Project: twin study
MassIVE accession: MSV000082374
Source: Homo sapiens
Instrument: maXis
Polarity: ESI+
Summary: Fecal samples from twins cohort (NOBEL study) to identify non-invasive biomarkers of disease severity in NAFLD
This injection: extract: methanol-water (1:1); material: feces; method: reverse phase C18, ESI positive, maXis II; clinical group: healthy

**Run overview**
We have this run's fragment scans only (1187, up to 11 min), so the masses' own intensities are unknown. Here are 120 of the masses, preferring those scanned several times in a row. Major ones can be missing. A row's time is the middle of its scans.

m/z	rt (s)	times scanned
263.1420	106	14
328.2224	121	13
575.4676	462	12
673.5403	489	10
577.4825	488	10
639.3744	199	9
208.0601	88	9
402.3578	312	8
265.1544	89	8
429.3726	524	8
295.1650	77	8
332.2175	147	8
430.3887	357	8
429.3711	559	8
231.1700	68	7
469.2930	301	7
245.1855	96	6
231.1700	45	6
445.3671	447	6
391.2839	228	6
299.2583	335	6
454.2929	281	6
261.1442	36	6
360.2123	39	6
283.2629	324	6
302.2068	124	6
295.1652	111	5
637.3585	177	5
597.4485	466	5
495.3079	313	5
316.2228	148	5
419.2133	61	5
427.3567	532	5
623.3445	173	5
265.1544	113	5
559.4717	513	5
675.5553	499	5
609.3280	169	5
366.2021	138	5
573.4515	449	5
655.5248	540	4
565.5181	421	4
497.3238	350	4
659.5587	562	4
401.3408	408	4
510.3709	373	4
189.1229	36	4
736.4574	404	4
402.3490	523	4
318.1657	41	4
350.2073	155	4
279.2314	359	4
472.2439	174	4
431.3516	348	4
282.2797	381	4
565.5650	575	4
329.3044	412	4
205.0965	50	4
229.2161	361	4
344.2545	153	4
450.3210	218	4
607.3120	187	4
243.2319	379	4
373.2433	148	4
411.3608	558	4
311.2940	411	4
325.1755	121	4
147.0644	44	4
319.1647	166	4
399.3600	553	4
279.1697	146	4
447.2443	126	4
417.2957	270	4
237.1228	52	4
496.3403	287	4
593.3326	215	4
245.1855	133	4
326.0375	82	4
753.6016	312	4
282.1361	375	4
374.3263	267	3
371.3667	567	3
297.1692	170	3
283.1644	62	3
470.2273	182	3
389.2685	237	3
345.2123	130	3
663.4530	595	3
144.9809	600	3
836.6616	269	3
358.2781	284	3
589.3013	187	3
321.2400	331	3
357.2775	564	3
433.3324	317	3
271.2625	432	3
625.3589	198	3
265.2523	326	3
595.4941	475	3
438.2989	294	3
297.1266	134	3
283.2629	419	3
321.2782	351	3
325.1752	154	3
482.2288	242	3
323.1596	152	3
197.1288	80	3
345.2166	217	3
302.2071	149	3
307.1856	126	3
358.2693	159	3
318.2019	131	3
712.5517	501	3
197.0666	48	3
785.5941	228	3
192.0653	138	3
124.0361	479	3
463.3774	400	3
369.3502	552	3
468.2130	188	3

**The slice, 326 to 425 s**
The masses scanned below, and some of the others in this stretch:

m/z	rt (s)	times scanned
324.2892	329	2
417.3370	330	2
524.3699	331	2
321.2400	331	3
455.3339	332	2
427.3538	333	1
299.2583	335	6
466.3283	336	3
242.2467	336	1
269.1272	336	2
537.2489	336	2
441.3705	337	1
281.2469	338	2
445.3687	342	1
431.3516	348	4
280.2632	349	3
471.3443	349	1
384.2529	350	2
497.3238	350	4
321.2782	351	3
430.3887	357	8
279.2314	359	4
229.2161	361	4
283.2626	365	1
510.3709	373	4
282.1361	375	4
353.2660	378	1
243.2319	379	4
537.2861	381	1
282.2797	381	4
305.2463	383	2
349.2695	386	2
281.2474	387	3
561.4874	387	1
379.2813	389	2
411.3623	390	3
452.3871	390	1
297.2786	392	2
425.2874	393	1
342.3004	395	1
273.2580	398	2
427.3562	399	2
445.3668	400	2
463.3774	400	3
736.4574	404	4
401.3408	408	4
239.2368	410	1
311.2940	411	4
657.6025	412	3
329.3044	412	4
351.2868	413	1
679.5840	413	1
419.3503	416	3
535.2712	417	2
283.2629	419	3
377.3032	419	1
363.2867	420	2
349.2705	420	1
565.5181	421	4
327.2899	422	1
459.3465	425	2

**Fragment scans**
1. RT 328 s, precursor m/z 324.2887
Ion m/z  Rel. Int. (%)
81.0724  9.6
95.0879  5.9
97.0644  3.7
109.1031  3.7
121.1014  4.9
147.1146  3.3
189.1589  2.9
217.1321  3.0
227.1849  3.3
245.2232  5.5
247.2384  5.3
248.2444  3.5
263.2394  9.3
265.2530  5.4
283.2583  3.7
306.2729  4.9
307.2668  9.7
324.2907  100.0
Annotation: Composition C20H38NO2+; not identified further.

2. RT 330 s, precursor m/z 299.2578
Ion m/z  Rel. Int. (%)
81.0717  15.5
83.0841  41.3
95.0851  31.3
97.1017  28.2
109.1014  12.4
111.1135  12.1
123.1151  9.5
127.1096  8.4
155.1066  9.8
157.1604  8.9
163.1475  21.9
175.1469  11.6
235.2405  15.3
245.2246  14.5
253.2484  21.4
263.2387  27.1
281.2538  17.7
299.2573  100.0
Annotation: Composition C18H35O3+; not identified further.

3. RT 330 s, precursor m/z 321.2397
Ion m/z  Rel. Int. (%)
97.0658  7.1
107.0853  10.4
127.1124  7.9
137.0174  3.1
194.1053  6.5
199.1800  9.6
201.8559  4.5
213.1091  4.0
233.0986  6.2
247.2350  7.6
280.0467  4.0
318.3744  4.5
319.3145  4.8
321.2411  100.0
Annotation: Best ion formula, uncertain: C20H33O3+. This scan alone may not settle the call.

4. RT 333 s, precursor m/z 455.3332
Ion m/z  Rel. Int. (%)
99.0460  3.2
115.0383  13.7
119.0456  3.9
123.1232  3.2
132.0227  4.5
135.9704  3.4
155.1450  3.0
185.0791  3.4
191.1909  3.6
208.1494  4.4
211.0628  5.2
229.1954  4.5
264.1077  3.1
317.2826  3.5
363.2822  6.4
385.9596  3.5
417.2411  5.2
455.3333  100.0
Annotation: Best ion formula, uncertain: C24H48NaO6+.

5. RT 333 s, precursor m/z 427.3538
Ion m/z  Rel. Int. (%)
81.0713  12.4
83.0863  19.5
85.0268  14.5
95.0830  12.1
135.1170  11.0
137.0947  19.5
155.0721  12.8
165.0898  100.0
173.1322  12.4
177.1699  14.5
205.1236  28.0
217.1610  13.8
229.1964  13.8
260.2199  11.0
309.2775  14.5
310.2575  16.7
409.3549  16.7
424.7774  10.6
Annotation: Best ion formula, uncertain: C29H47O2+. This scan alone may not settle the call.

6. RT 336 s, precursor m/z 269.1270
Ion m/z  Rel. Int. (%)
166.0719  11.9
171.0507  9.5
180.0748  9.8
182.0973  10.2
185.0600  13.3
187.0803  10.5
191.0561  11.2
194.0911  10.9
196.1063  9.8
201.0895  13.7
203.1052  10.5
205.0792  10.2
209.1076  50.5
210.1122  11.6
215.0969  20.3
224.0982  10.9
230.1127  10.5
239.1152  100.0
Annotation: Composition C16H17N2O2+; not identified further. This scan alone may not settle the call.

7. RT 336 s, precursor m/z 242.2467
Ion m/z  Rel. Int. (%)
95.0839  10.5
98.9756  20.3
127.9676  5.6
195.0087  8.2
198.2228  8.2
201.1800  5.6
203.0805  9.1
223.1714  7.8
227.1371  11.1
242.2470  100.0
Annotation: Best ion formula, uncertain: C15H32NO+. This scan alone may not settle the call.

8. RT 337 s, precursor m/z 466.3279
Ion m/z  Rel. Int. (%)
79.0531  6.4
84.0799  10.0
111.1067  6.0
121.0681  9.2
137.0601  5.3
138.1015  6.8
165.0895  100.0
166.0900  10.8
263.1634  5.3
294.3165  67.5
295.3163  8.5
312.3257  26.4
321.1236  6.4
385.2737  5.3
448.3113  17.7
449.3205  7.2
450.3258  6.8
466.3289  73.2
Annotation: A weak lead: LPE O-18:1, C23H48NO6P, [M+H]+.
Peak formulas, by exact mass: 79.0531 C6H7+; 84.0799 C5H10N+; 137.0601 C8H9O2+; 165.0895 C10H13O2+; 312.3257 C20H42NO+; 466.3289 C23H49NO6P+ (precursor)

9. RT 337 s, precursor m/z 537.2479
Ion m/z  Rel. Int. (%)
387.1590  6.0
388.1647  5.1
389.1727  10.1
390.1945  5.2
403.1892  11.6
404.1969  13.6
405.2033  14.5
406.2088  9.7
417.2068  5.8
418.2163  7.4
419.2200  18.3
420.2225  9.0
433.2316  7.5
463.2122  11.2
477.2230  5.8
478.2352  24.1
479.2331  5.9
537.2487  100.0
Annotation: C32H33N4O4+; most likely C32H32N4O4 as [M+H]+. No structure assigned.
Candidates for C32H32N4O4 [M+H]+, with the chance of each: 0.17 CCC1=C(C)C2=CC3=NC(=CC4=NC(=CC5=NC(=CC1=N2)C(C)=C5)C(C)=C4CCC(=O)O)C(CCC(=O)O)=C3C; 0.05 CCC1=C(C)C2=CC3=NC(=CC4=NC(=CC5=NC(=CC1=N2)C(C)=C5CC)C(C)=C4C(=O)O)C(CCC(=O)O)=C3C; 0.04 CCC1=C(C)C2=CC3=NC(=CC4=NC(=CC5=NC(=CC1=N2)C(C)=C5C(=O)O)C(C)=C4CC)C(CCC(=O)O)=C3C; 0.74 other
Peak formulas, by exact mass: 388.1647 C23H22N3O3+; 390.1945 C27H24N3+; 406.2088 C24H28N3O3+; 418.2163 C30H28NO+; 463.2122 C29H27N4O2+ loss of C3H6O2; 479.2331 C31H31N2O3+ loss of CH2N2O; 537.2487 C32H33N4O4+ (precursor)

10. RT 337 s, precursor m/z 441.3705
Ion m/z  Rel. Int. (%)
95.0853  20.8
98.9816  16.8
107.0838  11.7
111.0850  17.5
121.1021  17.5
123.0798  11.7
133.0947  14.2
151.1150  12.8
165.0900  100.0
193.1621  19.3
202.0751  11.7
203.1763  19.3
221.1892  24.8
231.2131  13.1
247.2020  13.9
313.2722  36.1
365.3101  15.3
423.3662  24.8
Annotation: Composition C30H49O2+; not identified further. This scan alone may not settle the call. Some main peaks are unassigned, so the spectrum may be mixed.

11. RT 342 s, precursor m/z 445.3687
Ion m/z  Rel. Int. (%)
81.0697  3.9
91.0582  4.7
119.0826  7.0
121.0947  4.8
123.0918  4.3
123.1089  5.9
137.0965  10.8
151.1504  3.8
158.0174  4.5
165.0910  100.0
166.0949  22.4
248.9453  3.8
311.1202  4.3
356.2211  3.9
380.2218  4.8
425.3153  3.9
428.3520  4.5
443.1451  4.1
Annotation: Best ion formula, uncertain: C29H49O3+.
Peak formulas, by exact mass: 137.0965 C9H13O+; 165.0910 C10H13O2+

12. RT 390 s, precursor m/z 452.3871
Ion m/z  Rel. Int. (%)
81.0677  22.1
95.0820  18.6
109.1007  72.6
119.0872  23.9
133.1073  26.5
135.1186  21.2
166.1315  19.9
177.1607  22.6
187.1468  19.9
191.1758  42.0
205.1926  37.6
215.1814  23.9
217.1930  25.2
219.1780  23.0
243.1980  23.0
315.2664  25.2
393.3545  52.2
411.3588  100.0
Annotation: Best ion formula, uncertain: C31H50NO+. This ion alone may not settle the call.

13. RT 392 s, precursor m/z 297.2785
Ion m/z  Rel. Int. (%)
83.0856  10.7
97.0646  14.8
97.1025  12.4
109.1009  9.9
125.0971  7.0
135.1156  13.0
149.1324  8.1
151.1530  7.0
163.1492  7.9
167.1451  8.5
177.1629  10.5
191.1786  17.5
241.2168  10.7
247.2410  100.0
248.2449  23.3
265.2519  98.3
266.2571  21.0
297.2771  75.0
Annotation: A weak lead: FA 18:1 methyl ester, C19H36O2, [M+H]+.
Peak formulas, by exact mass: 83.0856 C6H11+; 97.0646 C6H9O+; 109.1009 C8H13+; 135.1156 C10H15+; 149.1324 C11H17+; 241.2168 C15H29O2+ loss of C4H8; 247.2410 C18H31+; 265.2519 C18H33O+ loss of CH4O; 297.2771 C19H37O2+ (precursor)

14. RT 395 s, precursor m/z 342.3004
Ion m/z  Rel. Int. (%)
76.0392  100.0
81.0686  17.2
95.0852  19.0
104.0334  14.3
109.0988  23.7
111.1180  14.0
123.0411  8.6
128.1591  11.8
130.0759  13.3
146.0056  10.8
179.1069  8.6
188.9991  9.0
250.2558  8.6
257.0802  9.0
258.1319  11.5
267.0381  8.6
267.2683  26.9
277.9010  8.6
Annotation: Tentatively N-octadecanoyl-glycine, CCCCCCCCCCCCCCCCCC(=O)NCC(=O)O or a related isomer (C20H39NO3, [M+H]+). Likely class: Carboxylic acids and derivatives.
Peak formulas, by exact mass: 76.0392 C2H6NO2+; 81.0686 C6H9+; 95.0852 C7H11+; 104.0334 C3H6NO3+; 179.1069 C11H15O2+; 267.2683 C18H35O+ loss of C2H5NO2

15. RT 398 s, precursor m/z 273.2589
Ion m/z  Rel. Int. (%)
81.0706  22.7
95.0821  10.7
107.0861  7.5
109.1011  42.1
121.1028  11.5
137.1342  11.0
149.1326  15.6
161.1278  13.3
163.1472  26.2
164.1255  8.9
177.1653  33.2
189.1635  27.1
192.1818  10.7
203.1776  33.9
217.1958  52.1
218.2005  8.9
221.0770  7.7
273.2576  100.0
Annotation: Best ion formula, uncertain: C20H33+.

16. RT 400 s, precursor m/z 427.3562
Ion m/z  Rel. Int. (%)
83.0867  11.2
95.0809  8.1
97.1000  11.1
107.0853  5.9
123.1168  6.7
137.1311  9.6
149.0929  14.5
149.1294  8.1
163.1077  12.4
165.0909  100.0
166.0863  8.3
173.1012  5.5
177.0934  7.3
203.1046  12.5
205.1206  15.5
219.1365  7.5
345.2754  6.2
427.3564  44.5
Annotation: C29H47O2+; most likely C29H46O2 as [M+H]+. No structure assigned. Likely class: Prenol lipids.
Candidates for C29H46O2 [M+H]+, with the chance of each: 0.34 CC(C)=CCCC(C)=CCCC(C)CCCC1(C)CCc2c(C)c(O)c(C)c(C)c2O1; 0.07 Cc1c(C)c2c(c(C)c1O)CCC(C)(CCCC(C)CC=CC(C)C=CCC(C)C)O2; 0.05 C=CC(C(C)CCC=C(C)CCCC(C)C)C1(C)CCc2c(C)c(O)c(C)c(C)c2O1; 0.03 CC(C)=CCCC(C)CCCC(C)=CCCC1(C)CCc2c(C)c(O)c(C)c(C)c2O1 (in silico); 0.51 other
Peak formulas, by exact mass: 97.1000 C7H13+; 107.0853 C8H11+; 123.1168 C9H15+; 137.1311 C10H17+; 165.0909 C10H13O2+; 205.1206 C13H17O2+; 219.1365 C14H19O2+; 345.2754 C23H37O2+ loss of C6H10; 427.3564 C29H47O2+ (precursor)

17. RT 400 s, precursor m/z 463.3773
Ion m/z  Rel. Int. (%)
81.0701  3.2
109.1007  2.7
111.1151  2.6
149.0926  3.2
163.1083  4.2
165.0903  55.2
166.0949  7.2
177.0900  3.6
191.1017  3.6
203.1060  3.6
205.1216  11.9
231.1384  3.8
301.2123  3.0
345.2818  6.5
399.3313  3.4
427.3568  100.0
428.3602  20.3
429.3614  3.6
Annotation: Tentatively Cc1c(C)c2c(c(C)c1O)CCC(C)(CCCC(C)CCCC(C)(O)CCCC(C)(C)O)O2 or a related isomer (C29H50O4, [M+H]+). Likely class: Prenol lipids.
Candidates for C29H50O4 [M+H]+, with the chance of each: 0.37 Cc1c(C)c2c(c(C)c1O)CCC(C)(CCCC(C)CCCC(C)(O)CCCC(C)(C)O)O2; 0.10 CC1=C(C)C(=O)C(CCC(C)(O)CCCC(C)CCCC(C)CCCC(C)(C)O)=C(C)C1=O; 0.09 Cc1c(C)c2c(c(C)c1O)CCC(C)(CCCC(C)CC(O)CC(C)CCCC(C)(C)O)O2; 0.04 Cc1c(C)c2c(c(C)c1O)CC(O)C(C)(CCCC(C)CCCC(C)CCCC(C)CO)O2 (in silico); 0.40 other
Peak formulas, by exact mass: 165.0903 C10H13O2+; 205.1216 C13H17O2+; 427.3568 C29H47O2+ loss of 2 H2O

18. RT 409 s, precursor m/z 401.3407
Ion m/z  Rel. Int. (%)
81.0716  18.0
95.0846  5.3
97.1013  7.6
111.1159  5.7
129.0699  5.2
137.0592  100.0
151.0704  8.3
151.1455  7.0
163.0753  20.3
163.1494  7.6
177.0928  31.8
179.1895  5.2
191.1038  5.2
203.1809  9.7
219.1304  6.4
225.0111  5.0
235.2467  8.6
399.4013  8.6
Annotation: C27H45O2+; most likely C27H44O2 as [M+H]+. No structure assigned.
Candidates for C27H44O2 [M+H]+, with the chance of each: 0.24 2,8-dimethyl-2-(4,8,12-trimethyltridecyl)chromen-6-ol, Cc1cc(O)cc2c1OC(C)(CCCC(C)CCCC(C)CCCC(C)C)C=C2; 0.06 CC(C)=CCCC(C)CCCC(C)CCCC1(C)CCc2cc(O)cc(C)c2O1; 0.04 CC(=CCCC(C)CCCC1(C)CCc2cc(O)cc(C)c2O1)CCCC(C)C; 0.04 CC(=CCCC1(C)CCc2cc(O)cc(C)c2O1)CCCC(C)CCCC(C)C; 0.62 other
Peak formulas, by exact mass: 95.0846 C7H11+; 97.1013 C7H13+; 111.1159 C8H15+; 129.0699 C10H9+; 137.0592 C8H9O2+; 163.0753 C10H11O2+

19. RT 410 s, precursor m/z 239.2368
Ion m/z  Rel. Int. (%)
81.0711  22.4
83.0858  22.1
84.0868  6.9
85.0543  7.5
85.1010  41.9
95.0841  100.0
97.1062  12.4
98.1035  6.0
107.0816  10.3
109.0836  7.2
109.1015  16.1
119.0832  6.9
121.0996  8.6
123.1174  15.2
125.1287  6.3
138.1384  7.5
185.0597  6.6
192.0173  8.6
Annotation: Composition C16H31O+; not identified further. This scan alone may not settle the call.

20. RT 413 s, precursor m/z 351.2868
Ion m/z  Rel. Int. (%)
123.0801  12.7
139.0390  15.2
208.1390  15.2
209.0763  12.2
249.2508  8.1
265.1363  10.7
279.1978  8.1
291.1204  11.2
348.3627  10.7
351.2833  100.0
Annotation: Composition C20H40NaO3+; not identified further. This ion alone may not settle the call.

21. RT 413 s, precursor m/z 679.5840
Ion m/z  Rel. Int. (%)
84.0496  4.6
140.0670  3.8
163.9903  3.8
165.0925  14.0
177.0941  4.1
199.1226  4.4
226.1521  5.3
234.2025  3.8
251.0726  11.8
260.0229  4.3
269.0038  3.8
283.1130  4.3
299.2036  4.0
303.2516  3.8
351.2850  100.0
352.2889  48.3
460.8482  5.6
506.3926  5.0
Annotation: Composition C40H80NaO6+; not identified further. This scan alone may not settle the call.
Peak formulas, by exact mass: 351.2850 C20H40NaO3+

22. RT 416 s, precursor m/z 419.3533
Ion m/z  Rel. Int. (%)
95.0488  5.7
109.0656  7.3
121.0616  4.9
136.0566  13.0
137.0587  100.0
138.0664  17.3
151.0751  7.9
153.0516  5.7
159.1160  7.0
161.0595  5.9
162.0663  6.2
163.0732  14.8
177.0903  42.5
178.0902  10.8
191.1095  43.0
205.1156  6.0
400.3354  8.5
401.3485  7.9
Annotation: Best ion formula, uncertain: C27H47O3+. This scan alone may not settle the call.
Peak formulas, by exact mass: 95.0488 C6H7O+; 137.0587 C8H9O2+; 138.0664 C8H10O2+•; 151.0751 C9H11O2+; 159.1160 C12H15+; 161.0595 C10H9O2+; 177.0903 C11H13O2+

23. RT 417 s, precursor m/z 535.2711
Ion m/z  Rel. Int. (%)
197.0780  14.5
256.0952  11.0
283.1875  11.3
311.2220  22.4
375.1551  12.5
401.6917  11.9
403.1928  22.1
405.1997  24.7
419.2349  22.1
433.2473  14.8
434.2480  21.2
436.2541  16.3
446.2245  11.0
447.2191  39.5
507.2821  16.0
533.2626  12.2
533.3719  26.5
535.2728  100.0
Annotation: No confident match or formula.

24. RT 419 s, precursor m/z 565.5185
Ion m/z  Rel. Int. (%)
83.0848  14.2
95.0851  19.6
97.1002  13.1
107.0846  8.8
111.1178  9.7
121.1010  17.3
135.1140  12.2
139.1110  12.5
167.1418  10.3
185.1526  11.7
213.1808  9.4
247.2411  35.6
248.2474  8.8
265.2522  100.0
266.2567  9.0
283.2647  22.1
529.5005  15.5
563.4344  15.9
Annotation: Composition C36H69O4+; not identified further. Likely class: Fatty Acyls.
Peak formulas, by exact mass: 83.0848 C6H11+; 95.0851 C7H11+; 97.1002 C7H13+; 107.0846 C8H11+; 121.1010 C9H13+; 139.1110 C9H15O+; 167.1418 C11H19O+; 185.1526 C11H21O2+; 247.2411 C18H31+; 265.2522 C18H33O+

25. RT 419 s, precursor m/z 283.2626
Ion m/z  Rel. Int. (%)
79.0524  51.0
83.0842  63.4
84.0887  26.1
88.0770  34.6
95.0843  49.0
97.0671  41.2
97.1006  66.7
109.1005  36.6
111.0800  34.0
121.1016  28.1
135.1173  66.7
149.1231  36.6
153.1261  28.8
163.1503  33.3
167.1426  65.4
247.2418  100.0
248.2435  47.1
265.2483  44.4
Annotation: Composition C18H35O2+; not identified further. Possibly formed in the source.

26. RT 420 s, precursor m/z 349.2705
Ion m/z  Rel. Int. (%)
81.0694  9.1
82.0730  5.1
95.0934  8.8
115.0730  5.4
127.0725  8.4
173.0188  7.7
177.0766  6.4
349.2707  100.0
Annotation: Best ion formula, uncertain: C20H38NaO3+. This ion alone may not settle the call.

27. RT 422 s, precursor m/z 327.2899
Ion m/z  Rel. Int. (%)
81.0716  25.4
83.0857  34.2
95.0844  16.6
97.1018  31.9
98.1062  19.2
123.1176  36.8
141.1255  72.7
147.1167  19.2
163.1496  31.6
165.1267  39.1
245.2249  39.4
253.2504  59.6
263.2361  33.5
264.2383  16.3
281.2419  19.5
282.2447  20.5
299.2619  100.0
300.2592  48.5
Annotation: Best ion formula, uncertain: C20H39O3+. This scan alone may not settle the call. Some main peaks are unassigned, so the spectrum may be mixed.

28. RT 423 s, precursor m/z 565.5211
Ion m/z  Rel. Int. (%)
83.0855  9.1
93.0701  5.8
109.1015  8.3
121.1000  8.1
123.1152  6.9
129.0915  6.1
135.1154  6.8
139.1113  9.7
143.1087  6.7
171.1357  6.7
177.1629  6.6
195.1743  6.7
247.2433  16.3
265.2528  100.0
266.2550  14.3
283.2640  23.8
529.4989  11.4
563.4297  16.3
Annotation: Composition C36H69O4+; not identified further. Likely class: Fatty Acyls.
Peak formulas, by exact mass: 83.0855 C6H11+; 93.0701 C7H9+; 109.1015 C8H13+; 121.1000 C9H13+; 129.0915 C7H13O2+; 135.1154 C10H15+; 139.1113 C9H15O+; 177.1629 C13H21+; 195.1743 C13H23O+; 265.2528 C18H33O+; 283.2640 C18H35O2+; 529.4989 C36H65O2+ loss of 2 H2O

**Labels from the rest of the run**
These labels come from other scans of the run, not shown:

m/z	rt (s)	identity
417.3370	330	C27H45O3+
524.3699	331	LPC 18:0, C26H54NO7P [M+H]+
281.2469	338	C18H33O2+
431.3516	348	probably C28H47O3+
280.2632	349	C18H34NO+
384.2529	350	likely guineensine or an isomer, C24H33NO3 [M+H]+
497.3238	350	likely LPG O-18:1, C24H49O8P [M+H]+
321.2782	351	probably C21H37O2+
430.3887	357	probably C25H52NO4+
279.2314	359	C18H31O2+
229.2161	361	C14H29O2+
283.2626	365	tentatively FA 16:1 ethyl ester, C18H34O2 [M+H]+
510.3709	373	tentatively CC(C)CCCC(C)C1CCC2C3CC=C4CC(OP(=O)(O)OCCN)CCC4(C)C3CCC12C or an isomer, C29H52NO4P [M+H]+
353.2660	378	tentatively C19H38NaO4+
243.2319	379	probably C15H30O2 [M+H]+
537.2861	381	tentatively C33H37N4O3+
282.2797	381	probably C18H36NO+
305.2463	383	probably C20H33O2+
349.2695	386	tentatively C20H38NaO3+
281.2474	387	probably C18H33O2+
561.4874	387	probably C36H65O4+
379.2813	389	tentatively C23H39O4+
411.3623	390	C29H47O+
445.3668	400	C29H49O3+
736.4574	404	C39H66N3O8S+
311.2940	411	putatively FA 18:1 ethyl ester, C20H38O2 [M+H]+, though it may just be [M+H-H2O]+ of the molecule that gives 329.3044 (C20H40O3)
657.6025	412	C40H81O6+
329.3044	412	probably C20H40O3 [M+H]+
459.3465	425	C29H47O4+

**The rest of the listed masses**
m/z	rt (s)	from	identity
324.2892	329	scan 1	probably C20H38NO2+
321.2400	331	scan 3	tentatively C20H33O3+
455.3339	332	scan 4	tentatively C24H48NaO6+
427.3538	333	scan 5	tentatively C29H47O2+
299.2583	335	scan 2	probably C18H35O3+
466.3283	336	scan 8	tentatively LPE O-18:1, C23H48NO6P [M+H]+
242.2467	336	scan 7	tentatively C15H32NO+
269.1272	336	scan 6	probably C16H17N2O2+
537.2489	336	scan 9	probably C32H32N4O4 [M+H]+
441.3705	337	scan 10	probably C30H49O2+ (the spectrum may be mixed)
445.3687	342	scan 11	tentatively C29H49O3+
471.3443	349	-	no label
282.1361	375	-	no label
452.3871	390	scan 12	tentatively C31H50NO+
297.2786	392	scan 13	tentatively FA 18:1 methyl ester, C19H36O2 [M+H]+
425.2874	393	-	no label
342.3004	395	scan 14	tentatively N-octadecanoyl-glycine or an isomer, C20H39NO3 [M+H]+
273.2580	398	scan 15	tentatively C20H33+
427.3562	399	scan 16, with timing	probably [M+H-2H2O]+ of the molecule that gives 463.3774 (C29H50O4)
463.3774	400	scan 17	tentatively Cc1c(C)c2c(c(C)c1O)CCC(C)(CCCC(C)CCCC(C)(O)CCCC(C)(C)O)O2 or an isomer, C29H50O4 [M+H]+
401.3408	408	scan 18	probably C27H44O2 [M+H]+
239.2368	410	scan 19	probably C16H31O+
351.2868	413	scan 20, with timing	probably [M+Na]+ of the molecule that gives 329.3044 (C20H40O3)
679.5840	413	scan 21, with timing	probably [2M+Na]+ of the molecule that gives 329.3044 (C20H40O3)
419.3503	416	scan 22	tentatively C27H47O3+
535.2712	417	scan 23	no label
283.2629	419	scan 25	probably C18H35O2+
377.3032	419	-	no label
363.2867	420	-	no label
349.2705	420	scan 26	tentatively C20H38NaO3+
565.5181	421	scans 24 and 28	C36H69O4+
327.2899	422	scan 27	tentatively C20H39O3+ (the spectrum may be mixed)

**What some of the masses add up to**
- At 400 s, 2 masses probably come from one molecule, tentatively Cc1c(C)c2c(c(C)c1O)CCC(C)(CCCC(C)CCCC(C)(O)CCCC(C)(C)O)O2 or an isomer (C29H50O4): 463.3774 [M+H]+ and 427.3562 [M+H-2H2O]+.
- At 412 s, 3 masses probably come from one molecule, C20H40O3: 329.3044 [M+H]+, 351.2868 [M+Na]+ and 679.5840 [2M+Na]+.